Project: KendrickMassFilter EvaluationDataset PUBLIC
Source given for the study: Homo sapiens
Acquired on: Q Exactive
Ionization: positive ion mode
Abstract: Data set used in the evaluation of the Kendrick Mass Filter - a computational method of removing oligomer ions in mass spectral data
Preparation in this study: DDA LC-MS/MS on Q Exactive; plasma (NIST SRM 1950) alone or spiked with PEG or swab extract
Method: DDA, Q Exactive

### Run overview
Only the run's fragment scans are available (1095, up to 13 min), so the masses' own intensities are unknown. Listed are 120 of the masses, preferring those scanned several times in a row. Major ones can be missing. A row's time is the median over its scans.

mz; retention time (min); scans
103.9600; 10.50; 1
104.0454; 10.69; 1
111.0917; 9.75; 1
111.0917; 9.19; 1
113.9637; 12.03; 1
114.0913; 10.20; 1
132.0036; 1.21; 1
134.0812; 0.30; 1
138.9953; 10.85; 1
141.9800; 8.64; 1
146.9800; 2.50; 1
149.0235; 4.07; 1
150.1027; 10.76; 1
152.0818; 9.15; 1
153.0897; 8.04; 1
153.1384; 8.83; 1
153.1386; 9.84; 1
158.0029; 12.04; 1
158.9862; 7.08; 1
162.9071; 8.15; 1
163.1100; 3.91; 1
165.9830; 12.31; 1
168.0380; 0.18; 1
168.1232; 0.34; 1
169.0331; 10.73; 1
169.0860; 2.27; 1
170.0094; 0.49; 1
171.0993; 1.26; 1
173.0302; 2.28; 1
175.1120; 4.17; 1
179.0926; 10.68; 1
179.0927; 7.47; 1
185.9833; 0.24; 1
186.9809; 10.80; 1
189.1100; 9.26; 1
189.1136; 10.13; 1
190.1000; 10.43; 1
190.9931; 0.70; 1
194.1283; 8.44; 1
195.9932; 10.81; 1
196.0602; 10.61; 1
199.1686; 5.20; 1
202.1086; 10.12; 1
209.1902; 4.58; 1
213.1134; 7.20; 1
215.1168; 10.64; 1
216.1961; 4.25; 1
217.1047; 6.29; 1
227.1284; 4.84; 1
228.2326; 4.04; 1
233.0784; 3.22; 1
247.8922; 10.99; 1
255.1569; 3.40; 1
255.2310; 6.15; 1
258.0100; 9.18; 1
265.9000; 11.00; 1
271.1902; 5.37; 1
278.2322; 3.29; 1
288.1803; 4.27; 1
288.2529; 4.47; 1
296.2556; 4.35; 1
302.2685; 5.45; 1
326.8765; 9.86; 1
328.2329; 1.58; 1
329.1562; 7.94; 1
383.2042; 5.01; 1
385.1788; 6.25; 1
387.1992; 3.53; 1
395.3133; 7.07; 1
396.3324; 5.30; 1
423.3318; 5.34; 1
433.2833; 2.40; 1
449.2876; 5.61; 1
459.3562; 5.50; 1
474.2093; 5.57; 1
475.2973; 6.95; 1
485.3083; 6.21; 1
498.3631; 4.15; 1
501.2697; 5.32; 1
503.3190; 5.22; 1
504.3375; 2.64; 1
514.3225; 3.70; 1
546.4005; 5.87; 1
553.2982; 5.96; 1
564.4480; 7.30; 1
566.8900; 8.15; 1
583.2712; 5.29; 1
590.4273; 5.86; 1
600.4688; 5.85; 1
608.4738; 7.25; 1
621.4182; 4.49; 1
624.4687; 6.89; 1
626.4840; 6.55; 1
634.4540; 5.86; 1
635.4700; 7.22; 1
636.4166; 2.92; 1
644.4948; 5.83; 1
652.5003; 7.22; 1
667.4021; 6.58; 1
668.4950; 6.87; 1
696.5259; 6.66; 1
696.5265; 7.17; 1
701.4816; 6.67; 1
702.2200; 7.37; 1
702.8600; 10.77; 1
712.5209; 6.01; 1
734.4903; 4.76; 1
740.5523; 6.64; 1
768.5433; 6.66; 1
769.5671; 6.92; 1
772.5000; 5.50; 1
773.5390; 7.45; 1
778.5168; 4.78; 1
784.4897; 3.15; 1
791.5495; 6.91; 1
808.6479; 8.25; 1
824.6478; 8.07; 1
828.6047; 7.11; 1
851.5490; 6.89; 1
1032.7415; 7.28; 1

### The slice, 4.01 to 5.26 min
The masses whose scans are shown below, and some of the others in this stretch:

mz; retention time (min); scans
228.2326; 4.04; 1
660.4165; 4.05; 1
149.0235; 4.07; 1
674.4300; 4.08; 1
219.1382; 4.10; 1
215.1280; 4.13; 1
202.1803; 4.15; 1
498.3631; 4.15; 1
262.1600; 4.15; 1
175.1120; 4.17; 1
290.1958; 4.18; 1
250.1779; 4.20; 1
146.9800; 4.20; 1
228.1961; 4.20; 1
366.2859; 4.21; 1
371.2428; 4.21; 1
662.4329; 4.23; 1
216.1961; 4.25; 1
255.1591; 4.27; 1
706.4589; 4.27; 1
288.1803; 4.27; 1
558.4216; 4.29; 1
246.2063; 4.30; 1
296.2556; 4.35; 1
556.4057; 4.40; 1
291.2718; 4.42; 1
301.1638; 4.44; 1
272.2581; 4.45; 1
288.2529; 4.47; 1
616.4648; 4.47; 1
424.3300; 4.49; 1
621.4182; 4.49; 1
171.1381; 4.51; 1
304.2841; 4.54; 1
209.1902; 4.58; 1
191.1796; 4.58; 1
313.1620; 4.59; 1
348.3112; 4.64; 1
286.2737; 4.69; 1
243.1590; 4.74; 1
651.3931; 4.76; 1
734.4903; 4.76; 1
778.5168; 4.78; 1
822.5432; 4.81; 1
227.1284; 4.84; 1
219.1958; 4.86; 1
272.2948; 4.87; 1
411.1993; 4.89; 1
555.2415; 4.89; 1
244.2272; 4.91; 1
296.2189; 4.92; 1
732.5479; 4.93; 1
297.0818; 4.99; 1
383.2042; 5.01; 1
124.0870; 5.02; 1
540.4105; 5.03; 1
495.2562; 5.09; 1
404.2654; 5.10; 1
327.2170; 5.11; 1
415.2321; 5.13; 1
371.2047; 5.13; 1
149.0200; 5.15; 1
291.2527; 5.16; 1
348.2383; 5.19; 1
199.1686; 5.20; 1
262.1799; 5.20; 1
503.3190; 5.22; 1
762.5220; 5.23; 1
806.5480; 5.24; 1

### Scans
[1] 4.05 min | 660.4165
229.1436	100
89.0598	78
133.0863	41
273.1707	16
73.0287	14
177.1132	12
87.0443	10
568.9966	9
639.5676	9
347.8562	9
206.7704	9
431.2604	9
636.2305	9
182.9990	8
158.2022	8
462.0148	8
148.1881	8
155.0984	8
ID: Tentative composition C30H62NO14+. The call may need more than this one scan.
Assigned peaks:
  273.1707 C14H25O5+
  229.1436 C12H21O4+
  177.1132 C8H17O4+
  133.0863 C6H13O3+
  89.0598 C4H9O2+
  87.0443 C4H7O2+
  73.0287 C3H5O2+

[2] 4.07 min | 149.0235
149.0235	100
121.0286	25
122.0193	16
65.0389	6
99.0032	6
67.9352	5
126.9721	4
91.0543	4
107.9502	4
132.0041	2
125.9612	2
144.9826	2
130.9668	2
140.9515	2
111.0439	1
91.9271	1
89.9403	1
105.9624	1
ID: Tentative composition C8H5O3+. A better scan would help confirm this.

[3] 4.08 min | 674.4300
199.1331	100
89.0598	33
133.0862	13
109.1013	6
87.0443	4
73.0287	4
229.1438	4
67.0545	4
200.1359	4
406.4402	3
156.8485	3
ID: C31H64NO14+; most likely C31H60O14 as [M+NH4]+. No structure assigned.
Assigned peaks:
  199.1331 C11H19O3+
  133.0862 C6H13O3+
  109.1013 C8H13+
  89.0598 C4H9O2+

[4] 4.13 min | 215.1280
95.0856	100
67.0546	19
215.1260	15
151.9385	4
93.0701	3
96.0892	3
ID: C11H19O4+; most likely C11H18O4 as [M+H]+. No structure assigned.
Candidates for C11H18O4 [M+H]+, with the chance of each:
  [2-(acetyloxymethyl)cyclopentyl]methyl acetate, CC(=O)OCC1CCCC1COC(C)=O: 0.10
  [1-(acetyloxymethyl)cyclopentyl]methyl acetate, CC(=O)OCC1(COC(C)=O)CCCC1: 0.06
  [(1R,2R)-2-acetyloxycycloheptyl] acetate, CC(=O)OC1CCCCCC1OC(C)=O: 0.03
  not listed: 0.81
Assigned peaks:
  215.1260 C11H19O4+ precursor
  95.0856 C7H11+ loss of C4H8O4
  67.0546 C5H7+ loss of C6H12O4

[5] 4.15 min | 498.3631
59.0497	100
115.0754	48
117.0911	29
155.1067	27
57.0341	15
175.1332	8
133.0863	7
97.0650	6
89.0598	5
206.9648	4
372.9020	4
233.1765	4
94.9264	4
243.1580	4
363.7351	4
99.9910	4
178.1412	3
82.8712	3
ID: C24H52NO9+; most likely C24H48O9 as [M+NH4]+. No structure assigned.
Assigned peaks:
  175.1332 C9H19O3+
  155.1067 C9H15O2+
  133.0863 C6H13O3+
  117.0911 C6H13O2+
  115.0754 C6H11O2+
  97.0650 C6H9O+
  89.0598 C4H9O2+
  59.0497 C3H7O+
  57.0341 C3H5O+

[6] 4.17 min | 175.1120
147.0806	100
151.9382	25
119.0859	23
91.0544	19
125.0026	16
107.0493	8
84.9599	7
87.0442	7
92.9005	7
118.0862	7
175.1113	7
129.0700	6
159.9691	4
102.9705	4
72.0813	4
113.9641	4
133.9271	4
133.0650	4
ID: Tentative composition C12H15O+. The call may need more than this one scan.
Assigned peaks:
  175.1113 C12H15O+ precursor
  147.0806 C10H11O+ loss of C2H4
  129.0700 C10H9+ loss of C2H6O
  119.0859 C9H11+ loss of C3H4O
  107.0493 C7H7O+ loss of C5H8
  91.0544 C7H7+ loss of C5H8O

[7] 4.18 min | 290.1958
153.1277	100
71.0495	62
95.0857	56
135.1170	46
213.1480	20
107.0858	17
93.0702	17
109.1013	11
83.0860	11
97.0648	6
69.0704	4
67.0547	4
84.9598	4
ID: C14H28NO5+; most likely C14H24O5 as [M+NH4]+. No structure assigned.
Assigned peaks:
  213.1480 C12H21O3+ loss of C2H7NO2
  153.1277 C10H17O+ loss of C4H11NO4
  135.1170 C10H15+
  109.1013 C8H13+ loss of C6H15NO5
  107.0858 C8H11+
  97.0648 C6H9O+ loss of C8H19NO4
  95.0857 C7H11+ loss of C7H17NO5
  93.0702 C7H9+
  83.0860 C6H11+
  71.0495 C4H7O+

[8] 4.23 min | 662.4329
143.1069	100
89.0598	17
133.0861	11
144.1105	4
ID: [M+NH4]+ of C30H60O14, probably CCCCCC(=O)OCCOCCOCCOCCOCCOCCOCCOCCOCCOCCOCCOCCO. Likely class: Fatty Acyls.
Candidates for C30H60O14 [M+NH4]+, with the chance of each:
  CCCCCC(=O)OCCOCCOCCOCCOCCOCCOCCOCCOCCOCCOCCOCCO: 0.74
  not listed: 0.26
Assigned peaks:
  143.1069 C8H15O2+ from *CCOC(=O)CCCCC
  133.0861 C6H13O3+ from *CCOCCOCCO
  89.0598 C4H9O2+ from *CCOCCO

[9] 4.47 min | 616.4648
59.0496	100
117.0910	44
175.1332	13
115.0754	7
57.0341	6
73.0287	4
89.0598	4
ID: [M+NH4]+ of C30H62O11, probably PPG (10), CC(O)COC(C)COC(C)COC(C)COC(C)COC(C)COC(C)COC(C)COC(C)COC(C)CO.
Candidates for C30H62O11 [M+NH4]+, with the chance of each:
  PPG (10), CC(O)COC(C)COC(C)COC(C)COC(C)COC(C)COC(C)COC(C)COC(C)COC(C)CO: 0.81
  CC(O)COC(C)COC(C)COC(C)COC(C)COCC(C)OCC(C)OCC(C)OCC(C)OCC(C)O: 0.06
  not listed: 0.13
Assigned peaks:
  175.1332 C9H19O3+
  117.0910 C6H13O2+
  115.0754 C6H11O2+
  89.0598 C4H9O2+ from *COC(C)CO
  73.0287 C3H5O2+
  59.0496 C3H7O+
  57.0341 C3H5O+

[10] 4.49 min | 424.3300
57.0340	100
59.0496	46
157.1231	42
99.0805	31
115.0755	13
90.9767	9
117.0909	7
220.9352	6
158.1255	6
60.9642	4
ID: Fragments with one fitting formula: 117.0909 C6H13O2+, 115.0755 C6H11O2+, 99.0805 C6H11O+, 59.0496 C3H7O+, 57.0340 C3H5O+.

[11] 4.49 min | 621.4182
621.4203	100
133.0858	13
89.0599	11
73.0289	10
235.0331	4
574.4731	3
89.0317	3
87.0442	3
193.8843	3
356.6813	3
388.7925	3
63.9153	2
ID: Appears at about the same time as scan 9, and together they fit one molecule, C30H62O11, as [M+NH4]+ there and [M+Na]+ here. Tentatively PPG (10), CC(O)COC(C)COC(C)COC(C)COC(C)COC(C)COC(C)COC(C)COC(C)COC(C)CO (C30H62O11, [M+Na]+). This ion alone may not settle the call.
Assigned peaks:
  621.4203 C30H62NaO11+ precursor
  133.0858 C6H13O3+
  89.0599 C4H9O2+
  87.0442 C4H7O2+
  73.0289 C3H5O2+

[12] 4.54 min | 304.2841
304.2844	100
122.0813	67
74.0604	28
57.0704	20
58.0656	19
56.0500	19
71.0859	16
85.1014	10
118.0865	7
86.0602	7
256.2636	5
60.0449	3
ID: [M+H]+ of C17H37NO3; a weak lead is N,N-bis(2-hydroxyethyl)tridecan-1-amine oxide, CCCCCCCCCCCCC[N+]([O-])(CCO)CCO or something close to it.
Assigned peaks:
  304.2844 C17H38NO3+ precursor
  256.2636 C16H34NO+ loss of CH4O2
  122.0813 C4H12NO3+ loss of C13H26
  118.0865 C5H12NO2+ loss of C12H26O
  86.0602 C4H8NO+
  85.1014 C6H13+
  74.0604 C3H8NO+
  71.0859 C5H11+
  60.0449 C2H6NO+
  58.0656 C3H8N+
  57.0704 C4H9+
  56.0500 C3H6N+

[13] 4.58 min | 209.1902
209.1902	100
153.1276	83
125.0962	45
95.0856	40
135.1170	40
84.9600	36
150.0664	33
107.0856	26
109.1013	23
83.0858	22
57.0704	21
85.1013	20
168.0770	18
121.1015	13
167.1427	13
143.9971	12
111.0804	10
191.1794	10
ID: Composition C14H25O+; not identified further.
Assigned peaks:
  209.1902 C14H25O+ precursor
  191.1794 C14H23+ loss of H2O
  167.1427 C11H19O+ loss of C3H6
  153.1276 C10H17O+ loss of C4H8
  135.1170 C10H15+ loss of C4H10O
  125.0962 C8H13O+ loss of C6H12
  121.1015 C9H13+ loss of C5H12O
  111.0804 C7H11O+ loss of C7H14
  109.1013 C8H13+ loss of C6H12O
  107.0856 C8H11+ loss of C6H14O
  95.0856 C7H11+ loss of C7H14O
  85.1013 C6H13+ loss of C8H12O
  83.0858 C6H11+ loss of C8H14O
  57.0704 C4H9+ loss of C10H16O

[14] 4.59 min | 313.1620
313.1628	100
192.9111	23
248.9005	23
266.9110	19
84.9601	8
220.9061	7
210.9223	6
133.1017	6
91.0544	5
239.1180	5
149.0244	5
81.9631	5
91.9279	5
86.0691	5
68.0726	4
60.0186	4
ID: Fragments with one fitting formula: 133.1017 C10H13+, 91.0544 C7H7+.

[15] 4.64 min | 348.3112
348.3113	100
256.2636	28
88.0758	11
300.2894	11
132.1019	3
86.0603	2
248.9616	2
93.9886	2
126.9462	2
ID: Tentative composition C19H42NO4+.
Assigned peaks:
  348.3113 C19H42NO4+ precursor
  300.2894 C18H38NO2+ loss of CH4O2
  256.2636 C16H34NO+ loss of C3H8O3
  132.1019 C6H14NO2+
  88.0758 C4H10NO+
  86.0603 C4H8NO+

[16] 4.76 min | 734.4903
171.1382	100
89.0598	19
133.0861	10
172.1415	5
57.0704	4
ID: [M+NH4]+ of C34H68O15, probably CCCCCCCC(=O)OCCOCCOCCOCCOCCOCCOCCOCCOCCOCCOCCOCCOCCO.
Candidates for C34H68O15 [M+NH4]+, with the chance of each:
  CCCCCCCC(=O)OCCOCCOCCOCCOCCOCCOCCOCCOCCOCCOCCOCCOCCO: 0.73
  CCCCC(CC)C(=O)OCCOCCOCCOCCOCCOCCOCCOCCOCCOCCOCCOCCOCCO: 0.04
  not listed: 0.23
Assigned peaks:
  171.1382 C10H19O2+ from *CCOC(=O)CCCCCCC
  133.0861 C6H13O3+ from *CCOCCOCCO
  89.0598 C4H9O2+ from *CCOCCO

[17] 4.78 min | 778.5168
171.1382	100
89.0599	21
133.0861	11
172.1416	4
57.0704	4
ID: [M+NH4]+ of C36H72O16, probably CCCCCCCC(=O)OCCOCCOCCOCCOCCOCCOCCOCCOCCOCCOCCOCCOCCOCCO.
Candidates for C36H72O16 [M+NH4]+, with the chance of each:
  CCCCCCCC(=O)OCCOCCOCCOCCOCCOCCOCCOCCOCCOCCOCCOCCOCCOCCO: 0.72
  CCCCC(CC)C(=O)OCCOCCOCCOCCOCCOCCOCCOCCOCCOCCOCCOCCOCCOCCO: 0.04
  not listed: 0.24
Assigned peaks:
  171.1382 C10H19O2+ from *CCOC(=O)CCCCCCC
  133.0861 C6H13O3+ from *CCOCCOCCO
  89.0599 C4H9O2+ from *CCOCCO

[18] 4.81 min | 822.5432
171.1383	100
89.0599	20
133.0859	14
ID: [M+NH4]+ of C38H76O17, probably CCCCCCCC(=O)OCCOCCOCCOCCOCCOCCOCCOCCOCCOCCOCCOCCOCCOCCOCCO.
Candidates for C38H76O17 [M+NH4]+, with the chance of each:
  CCCCCCCC(=O)OCCOCCOCCOCCOCCOCCOCCOCCOCCOCCOCCOCCOCCOCCOCCO: 0.71
  CCCCC(CC)C(=O)OCCOCCOCCOCCOCCOCCOCCOCCOCCOCCOCCOCCOCCOCCOCCO: 0.04
  not listed: 0.25
Assigned peaks:
  171.1383 C10H19O2+ from *CCOC(=O)CCCCCCC
  133.0859 C6H13O3+ from *CCOCCOCCO
  89.0599 C4H9O2+ from *CCOCCO

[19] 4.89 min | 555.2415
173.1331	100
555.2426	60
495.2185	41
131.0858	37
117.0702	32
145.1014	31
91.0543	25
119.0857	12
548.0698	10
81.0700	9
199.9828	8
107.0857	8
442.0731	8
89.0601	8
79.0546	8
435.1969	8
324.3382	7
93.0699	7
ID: Fragments with one fitting formula: 173.1331 C13H17+, 145.1014 C11H13+, 131.0858 C10H11+, 119.0857 C9H11+, 117.0702 C9H9+, 107.0857 C8H11+, 93.0699 C7H9+, 91.0543 C7H7+, 89.0601 C4H9O2+, 81.0700 C6H9+, 79.0546 C6H7+.

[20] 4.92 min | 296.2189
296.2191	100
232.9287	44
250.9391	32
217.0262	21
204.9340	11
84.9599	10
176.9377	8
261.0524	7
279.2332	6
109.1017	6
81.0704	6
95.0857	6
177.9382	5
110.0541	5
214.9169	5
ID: Reads as inorganic or metal-containing ion.

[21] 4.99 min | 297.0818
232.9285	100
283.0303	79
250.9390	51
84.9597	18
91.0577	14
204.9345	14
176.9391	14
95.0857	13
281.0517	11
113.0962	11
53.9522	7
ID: Reads as iron adduct ion (FeC10H25O4S+).

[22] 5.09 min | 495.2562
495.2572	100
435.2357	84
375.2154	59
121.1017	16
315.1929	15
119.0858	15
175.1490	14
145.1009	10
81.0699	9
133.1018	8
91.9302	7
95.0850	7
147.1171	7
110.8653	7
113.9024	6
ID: Neutral losses: C2H4O2 to 435.2357, C6H12O6 to 315.1929. Fragments with one fitting formula: 147.1171 C11H15+, 145.1009 C11H13+, 121.1017 C9H13+, 119.0858 C9H11+, 81.0699 C6H9+. Formula candidates: C24H40NaO9+, score 0.49.

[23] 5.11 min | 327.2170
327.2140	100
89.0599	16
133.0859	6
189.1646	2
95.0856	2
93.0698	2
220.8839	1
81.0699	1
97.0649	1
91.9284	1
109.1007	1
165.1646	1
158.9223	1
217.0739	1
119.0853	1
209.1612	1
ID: Formula candidates: C18H31O5+, score 0.58. If C18H31O5+: assigned ions: 189.1646 C14H21+, 165.1646 C12H21+, 119.0853 C9H11+, 109.1007 C8H13+, 97.0649 C6H9O+, 95.0856 C7H11+, 93.0698 C7H9+, 81.0699 C6H9+.

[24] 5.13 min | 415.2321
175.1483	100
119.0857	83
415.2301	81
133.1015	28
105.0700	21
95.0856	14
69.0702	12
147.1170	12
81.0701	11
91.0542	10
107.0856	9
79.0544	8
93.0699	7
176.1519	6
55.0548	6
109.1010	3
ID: Formula candidates: C21H35O8+, score 0.58. If C21H35O8+: fragments: 175.1483 C13H19+, 147.1170 C11H15+, 133.1015 C10H13+, 119.0857 C9H11+, 107.0856 C8H11+, 105.0700 C8H9+, 95.0856 C7H11+, 93.0699 C7H9+, 91.0542 C7H7+, 81.0701 C6H9+, 79.0544 C6H7+, 69.0702 C5H9+, 55.0548 C4H7+.

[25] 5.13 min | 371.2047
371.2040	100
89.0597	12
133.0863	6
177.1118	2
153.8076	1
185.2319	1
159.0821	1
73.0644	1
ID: Tentative composition C17H32NaO7+. This ion alone may not settle the call.
Assigned peaks:
  371.2040 C17H32NaO7+ precursor
  177.1118 C8H17O4+ loss of C9H15NaO3
  133.0863 C6H13O3+
  89.0597 C4H9O2+
  73.0644 C4H9O+

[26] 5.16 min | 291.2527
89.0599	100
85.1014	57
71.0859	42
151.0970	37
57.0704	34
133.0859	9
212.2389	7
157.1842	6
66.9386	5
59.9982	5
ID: [M+H]+ of C16H34O4; probably 2-[2-(2-decoxyethoxy)ethoxy]ethanol, CCCCCCCCCCOCCOCCOCCO or a near isomer.
Assigned peaks:
  151.0970 C6H15O4+ loss of C10H20
  85.1014 C6H13+
  71.0859 C5H11+
  57.0704 C4H9+

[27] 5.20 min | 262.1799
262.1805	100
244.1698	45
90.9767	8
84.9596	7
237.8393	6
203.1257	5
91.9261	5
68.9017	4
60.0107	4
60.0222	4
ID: Tentative composition C16H24NO2+.
Candidates for C16H23NO2 [M+H]+, with the chance of each:
  Acrifoline, CC1CC23C4=CCCN2CCCC3C(O)CC4C1=O: 0.11
  not listed: 0.89
Assigned peaks:
  262.1805 C16H24NO2+ precursor
  244.1698 C16H22NO+ loss of H2O

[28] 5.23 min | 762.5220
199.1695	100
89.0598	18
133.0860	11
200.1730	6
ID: [M+NH4]+ of C36H72O15, probably CCCCCCCCCC(=O)OCCOCCOCCOCCOCCOCCOCCOCCOCCOCCOCCOCCOCCO. Likely class: Fatty Acyls.
Candidates for C36H72O15 [M+NH4]+, with the chance of each:
  CCCCCCCCCC(=O)OCCOCCOCCOCCOCCOCCOCCOCCOCCOCCOCCOCCOCCO: 0.73
  not listed: 0.27
Assigned peaks:
  199.1695 C12H23O2+ from *CCOC(=O)CCCCCCCCC
  133.0860 C6H13O3+ from *CCOCCOCCO
  89.0598 C4H9O2+ from *CCOCCO

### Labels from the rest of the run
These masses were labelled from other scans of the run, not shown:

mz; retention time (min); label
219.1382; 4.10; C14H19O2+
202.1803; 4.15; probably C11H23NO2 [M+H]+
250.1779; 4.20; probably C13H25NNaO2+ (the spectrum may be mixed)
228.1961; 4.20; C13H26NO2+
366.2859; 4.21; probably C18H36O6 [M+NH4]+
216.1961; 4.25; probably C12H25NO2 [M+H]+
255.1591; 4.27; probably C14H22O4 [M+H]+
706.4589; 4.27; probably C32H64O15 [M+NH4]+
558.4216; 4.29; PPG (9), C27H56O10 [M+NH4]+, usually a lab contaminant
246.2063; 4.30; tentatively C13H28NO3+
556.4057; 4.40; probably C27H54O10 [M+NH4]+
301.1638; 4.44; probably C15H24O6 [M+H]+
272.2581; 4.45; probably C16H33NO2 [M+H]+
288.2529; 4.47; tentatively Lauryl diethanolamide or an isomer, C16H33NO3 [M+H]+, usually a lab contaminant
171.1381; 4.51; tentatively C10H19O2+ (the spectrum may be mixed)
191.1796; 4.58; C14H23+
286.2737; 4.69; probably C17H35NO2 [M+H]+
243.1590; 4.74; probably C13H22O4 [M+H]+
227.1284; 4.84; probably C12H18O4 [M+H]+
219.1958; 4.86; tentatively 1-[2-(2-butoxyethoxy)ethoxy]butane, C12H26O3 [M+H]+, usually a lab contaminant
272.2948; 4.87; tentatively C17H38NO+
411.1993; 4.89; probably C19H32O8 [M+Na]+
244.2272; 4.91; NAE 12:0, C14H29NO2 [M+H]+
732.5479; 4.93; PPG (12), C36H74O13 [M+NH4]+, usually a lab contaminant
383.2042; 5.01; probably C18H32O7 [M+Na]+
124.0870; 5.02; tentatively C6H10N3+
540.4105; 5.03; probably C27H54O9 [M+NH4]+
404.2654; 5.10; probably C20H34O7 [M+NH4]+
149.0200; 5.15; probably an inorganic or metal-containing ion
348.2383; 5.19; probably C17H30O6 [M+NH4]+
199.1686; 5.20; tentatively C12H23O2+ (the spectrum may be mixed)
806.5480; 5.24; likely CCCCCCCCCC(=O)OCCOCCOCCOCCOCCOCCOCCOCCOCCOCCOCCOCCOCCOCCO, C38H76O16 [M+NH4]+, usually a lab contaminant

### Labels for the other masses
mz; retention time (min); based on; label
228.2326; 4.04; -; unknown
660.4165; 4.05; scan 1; tentatively C30H62NO14+
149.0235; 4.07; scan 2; tentatively C8H5O3+
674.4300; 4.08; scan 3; probably C31H60O14 [M+NH4]+
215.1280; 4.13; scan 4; probably C11H18O4 [M+H]+
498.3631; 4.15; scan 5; probably C24H48O9 [M+NH4]+
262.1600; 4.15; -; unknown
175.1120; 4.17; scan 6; tentatively C12H15O+
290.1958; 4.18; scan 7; probably C14H24O5 [M+NH4]+
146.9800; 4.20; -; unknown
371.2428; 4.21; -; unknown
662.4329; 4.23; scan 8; likely CCCCCC(=O)OCCOCCOCCOCCOCCOCCOCCOCCOCCOCCOCCOCCO, C30H60O14 [M+NH4]+, usually a lab contaminant
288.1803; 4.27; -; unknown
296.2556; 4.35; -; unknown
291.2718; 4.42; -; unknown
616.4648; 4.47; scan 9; likely PPG (10), C30H62O11 [M+NH4]+, usually a lab contaminant
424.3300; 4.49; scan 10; unknown
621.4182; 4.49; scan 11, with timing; probably [M+Na]+ of the molecule that gives 616.4648 (likely PPG (10)), usually a lab contaminant
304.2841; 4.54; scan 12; tentatively N,N-bis(2-hydroxyethyl)tridecan-1-amine oxide or an isomer, C17H37NO3 [M+H]+, usually a lab contaminant
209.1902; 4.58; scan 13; C14H25O+
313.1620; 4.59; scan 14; unknown
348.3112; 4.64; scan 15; tentatively C19H42NO4+
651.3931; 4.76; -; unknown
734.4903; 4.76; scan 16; likely CCCCCCCC(=O)OCCOCCOCCOCCOCCOCCOCCOCCOCCOCCOCCOCCOCCO, C34H68O15 [M+NH4]+, usually a lab contaminant
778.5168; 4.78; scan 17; likely CCCCCCCC(=O)OCCOCCOCCOCCOCCOCCOCCOCCOCCOCCOCCOCCOCCOCCO, C36H72O16 [M+NH4]+, usually a lab contaminant
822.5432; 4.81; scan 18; likely CCCCCCCC(=O)OCCOCCOCCOCCOCCOCCOCCOCCOCCOCCOCCOCCOCCOCCOCCO, C38H76O17 [M+NH4]+, usually a lab contaminant
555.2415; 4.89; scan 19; unknown
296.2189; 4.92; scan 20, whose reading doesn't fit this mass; unknown
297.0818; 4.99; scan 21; probably an iron adduct ion
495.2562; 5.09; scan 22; unknown
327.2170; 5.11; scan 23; unknown
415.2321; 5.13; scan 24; unknown
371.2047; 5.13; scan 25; tentatively C17H32NaO7+
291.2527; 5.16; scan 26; likely 2-[2-(2-decoxyethoxy)ethoxy]ethanol or an isomer, C16H34O4 [M+H]+, usually a lab contaminant
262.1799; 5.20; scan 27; tentatively C16H24NO2+
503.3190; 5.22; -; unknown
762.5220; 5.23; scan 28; likely CCCCCCCCCC(=O)OCCOCCOCCOCCOCCOCCOCCOCCOCCOCCOCCOCCOCCO, C36H72O15 [M+NH4]+, usually a lab contaminant

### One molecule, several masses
- At 4.47 min, 2 masses probably come from one molecule, likely PPG (10) (C30H62O11), usually a lab contaminant: 616.4648 [M+NH4]+ and 621.4182 [M+Na]+.